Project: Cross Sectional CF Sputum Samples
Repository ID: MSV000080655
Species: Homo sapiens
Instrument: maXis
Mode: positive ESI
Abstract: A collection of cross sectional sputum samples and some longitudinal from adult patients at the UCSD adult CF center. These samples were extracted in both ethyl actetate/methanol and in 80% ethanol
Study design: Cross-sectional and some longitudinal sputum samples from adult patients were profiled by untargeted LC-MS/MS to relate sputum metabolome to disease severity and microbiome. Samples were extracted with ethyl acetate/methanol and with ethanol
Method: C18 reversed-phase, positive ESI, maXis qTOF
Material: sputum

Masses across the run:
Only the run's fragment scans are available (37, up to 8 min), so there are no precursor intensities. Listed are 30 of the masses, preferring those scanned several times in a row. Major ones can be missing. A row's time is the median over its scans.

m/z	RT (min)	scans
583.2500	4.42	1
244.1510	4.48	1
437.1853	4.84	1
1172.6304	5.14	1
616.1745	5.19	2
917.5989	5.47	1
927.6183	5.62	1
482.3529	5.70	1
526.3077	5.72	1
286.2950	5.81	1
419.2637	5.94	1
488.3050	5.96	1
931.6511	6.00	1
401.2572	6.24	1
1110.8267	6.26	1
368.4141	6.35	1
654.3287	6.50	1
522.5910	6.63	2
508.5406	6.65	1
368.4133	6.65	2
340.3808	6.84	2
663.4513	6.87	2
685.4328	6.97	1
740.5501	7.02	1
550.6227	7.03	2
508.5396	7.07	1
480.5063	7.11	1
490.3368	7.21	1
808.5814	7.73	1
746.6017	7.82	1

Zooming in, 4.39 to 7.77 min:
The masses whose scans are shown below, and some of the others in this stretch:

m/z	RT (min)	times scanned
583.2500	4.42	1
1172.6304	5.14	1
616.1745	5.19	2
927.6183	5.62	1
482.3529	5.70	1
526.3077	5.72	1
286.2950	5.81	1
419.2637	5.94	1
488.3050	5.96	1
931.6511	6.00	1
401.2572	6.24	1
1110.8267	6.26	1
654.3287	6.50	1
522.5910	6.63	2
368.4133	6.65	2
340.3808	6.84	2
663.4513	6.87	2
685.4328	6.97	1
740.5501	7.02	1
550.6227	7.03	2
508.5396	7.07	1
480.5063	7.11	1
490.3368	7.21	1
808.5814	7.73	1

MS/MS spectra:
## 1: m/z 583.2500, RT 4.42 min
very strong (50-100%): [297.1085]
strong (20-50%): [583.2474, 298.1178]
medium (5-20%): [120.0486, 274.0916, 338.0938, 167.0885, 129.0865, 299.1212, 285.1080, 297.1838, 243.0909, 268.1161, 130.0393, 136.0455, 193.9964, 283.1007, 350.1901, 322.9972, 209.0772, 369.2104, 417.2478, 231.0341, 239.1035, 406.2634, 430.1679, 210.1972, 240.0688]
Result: Fragments with one fitting formula: 130.0393 C7H4N3+. No confident formula. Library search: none.

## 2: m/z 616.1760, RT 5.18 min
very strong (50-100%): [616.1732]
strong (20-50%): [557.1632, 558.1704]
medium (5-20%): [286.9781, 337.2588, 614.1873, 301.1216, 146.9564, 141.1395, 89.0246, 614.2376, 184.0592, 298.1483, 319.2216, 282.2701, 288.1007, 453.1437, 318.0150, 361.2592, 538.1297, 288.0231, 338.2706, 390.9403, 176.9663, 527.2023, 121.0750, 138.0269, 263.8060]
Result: Losses from the precursor: C6H6 to 538.1297. Fragments with one fitting formula: 141.1395 C8H17N2+. No confident formula. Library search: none.

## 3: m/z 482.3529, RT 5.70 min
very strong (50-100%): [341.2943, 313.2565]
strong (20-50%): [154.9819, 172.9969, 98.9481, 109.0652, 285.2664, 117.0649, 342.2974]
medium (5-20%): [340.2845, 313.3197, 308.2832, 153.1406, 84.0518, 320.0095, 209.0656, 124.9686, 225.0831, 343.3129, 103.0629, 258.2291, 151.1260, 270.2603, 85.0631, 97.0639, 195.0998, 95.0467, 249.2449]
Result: Fragments with one fitting formula: 117.0649 C4H9N2O2+, 109.0652 C7H9O+. No confident formula. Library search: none.

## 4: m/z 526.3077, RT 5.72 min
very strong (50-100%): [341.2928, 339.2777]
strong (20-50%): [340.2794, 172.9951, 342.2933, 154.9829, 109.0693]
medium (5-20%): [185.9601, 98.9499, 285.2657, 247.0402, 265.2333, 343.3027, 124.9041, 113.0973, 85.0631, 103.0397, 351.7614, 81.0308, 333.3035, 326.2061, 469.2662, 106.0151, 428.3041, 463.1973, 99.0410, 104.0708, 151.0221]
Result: Fragments with one fitting formula: 104.0708 C4H10NO2+, 103.0397 C4H7O3+. No confident formula. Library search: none.

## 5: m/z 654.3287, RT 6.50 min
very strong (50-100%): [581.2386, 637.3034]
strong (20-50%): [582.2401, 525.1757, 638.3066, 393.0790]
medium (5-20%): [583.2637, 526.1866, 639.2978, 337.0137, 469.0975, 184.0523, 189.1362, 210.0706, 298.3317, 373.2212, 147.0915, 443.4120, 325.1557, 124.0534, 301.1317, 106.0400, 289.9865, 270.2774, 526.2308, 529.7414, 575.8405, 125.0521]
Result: Losses from the precursor: NH3 to 637.3034. Fragments with one fitting formula: 147.0915 C9H11N2+. No confident formula. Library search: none.

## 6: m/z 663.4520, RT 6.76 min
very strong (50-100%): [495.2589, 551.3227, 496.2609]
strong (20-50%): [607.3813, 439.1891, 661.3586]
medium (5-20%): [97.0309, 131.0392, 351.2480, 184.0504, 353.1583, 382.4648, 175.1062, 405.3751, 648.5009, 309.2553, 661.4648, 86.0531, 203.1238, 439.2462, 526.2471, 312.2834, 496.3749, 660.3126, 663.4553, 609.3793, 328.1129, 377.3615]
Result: The ion is C42H64O4P+. This scan alone may not settle the call. Much of the strong signal is not assigned to this ion.

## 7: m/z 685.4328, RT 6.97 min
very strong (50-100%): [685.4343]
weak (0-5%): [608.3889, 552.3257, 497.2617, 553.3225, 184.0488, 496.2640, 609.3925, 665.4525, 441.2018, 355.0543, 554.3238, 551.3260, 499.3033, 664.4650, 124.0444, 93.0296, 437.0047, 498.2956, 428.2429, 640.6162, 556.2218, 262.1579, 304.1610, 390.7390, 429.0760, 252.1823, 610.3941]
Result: Tentative composition C42H63NaO4P+. Another ion of the same compound would help confirm this.

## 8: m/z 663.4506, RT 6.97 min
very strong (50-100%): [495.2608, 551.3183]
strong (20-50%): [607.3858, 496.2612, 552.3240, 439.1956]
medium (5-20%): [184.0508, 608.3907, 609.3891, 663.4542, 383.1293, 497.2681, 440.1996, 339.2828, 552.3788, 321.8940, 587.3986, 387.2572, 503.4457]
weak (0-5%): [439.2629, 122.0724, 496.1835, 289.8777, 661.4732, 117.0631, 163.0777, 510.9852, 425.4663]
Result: The ion is C42H64O4P+. This scan alone may not settle the call. Much of the strong signal is not assigned to this ion.

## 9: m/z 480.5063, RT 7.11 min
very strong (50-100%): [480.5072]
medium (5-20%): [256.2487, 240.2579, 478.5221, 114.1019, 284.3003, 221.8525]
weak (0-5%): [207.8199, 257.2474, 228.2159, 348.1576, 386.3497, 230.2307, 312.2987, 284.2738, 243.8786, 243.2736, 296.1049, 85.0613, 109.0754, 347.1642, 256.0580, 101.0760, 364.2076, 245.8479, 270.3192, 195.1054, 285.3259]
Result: Fragments with one fitting formula: 114.1019 C5H12N3+, 109.0754 C6H9N2+. No confident formula. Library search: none.

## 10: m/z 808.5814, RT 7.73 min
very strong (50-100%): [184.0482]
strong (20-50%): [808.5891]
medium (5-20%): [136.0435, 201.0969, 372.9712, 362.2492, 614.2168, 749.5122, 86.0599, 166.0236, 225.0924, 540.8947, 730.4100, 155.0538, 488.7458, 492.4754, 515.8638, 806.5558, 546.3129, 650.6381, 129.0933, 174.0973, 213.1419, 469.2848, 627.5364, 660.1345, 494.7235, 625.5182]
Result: A weak lead: PC O-36:3;O, C44H84NO8P, [M+Na]+.
Annotated peaks:
  86.0599 C4H8NO+
  166.0236 C2H10NNaO4P+
  225.0924 C15H13O2+
  362.2492 C25H32NO+
  546.3129 C25H50NNaO8P+
  749.5122 C41H75NaO8P+ loss of C3H9N
  808.5891 C44H84NNaO8P+ precursor

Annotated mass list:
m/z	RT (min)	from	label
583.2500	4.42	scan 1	unlabelled
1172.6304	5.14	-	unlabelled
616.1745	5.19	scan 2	unlabelled
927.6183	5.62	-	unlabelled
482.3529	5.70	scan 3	unlabelled
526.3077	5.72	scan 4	unlabelled
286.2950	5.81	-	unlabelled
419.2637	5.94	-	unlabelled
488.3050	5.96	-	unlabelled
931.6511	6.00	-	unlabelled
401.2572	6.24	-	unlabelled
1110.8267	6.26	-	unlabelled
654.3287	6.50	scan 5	unlabelled
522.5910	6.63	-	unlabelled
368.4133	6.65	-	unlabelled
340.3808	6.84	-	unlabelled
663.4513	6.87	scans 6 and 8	probably C42H64O4P+ (the spectrum may be mixed)
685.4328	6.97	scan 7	tentatively C42H63NaO4P+
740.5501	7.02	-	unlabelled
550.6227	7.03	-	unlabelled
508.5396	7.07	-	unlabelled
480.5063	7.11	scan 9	unlabelled
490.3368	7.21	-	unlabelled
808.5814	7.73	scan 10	tentatively PC O-36:3;O, C44H84NO8P [M+Na]+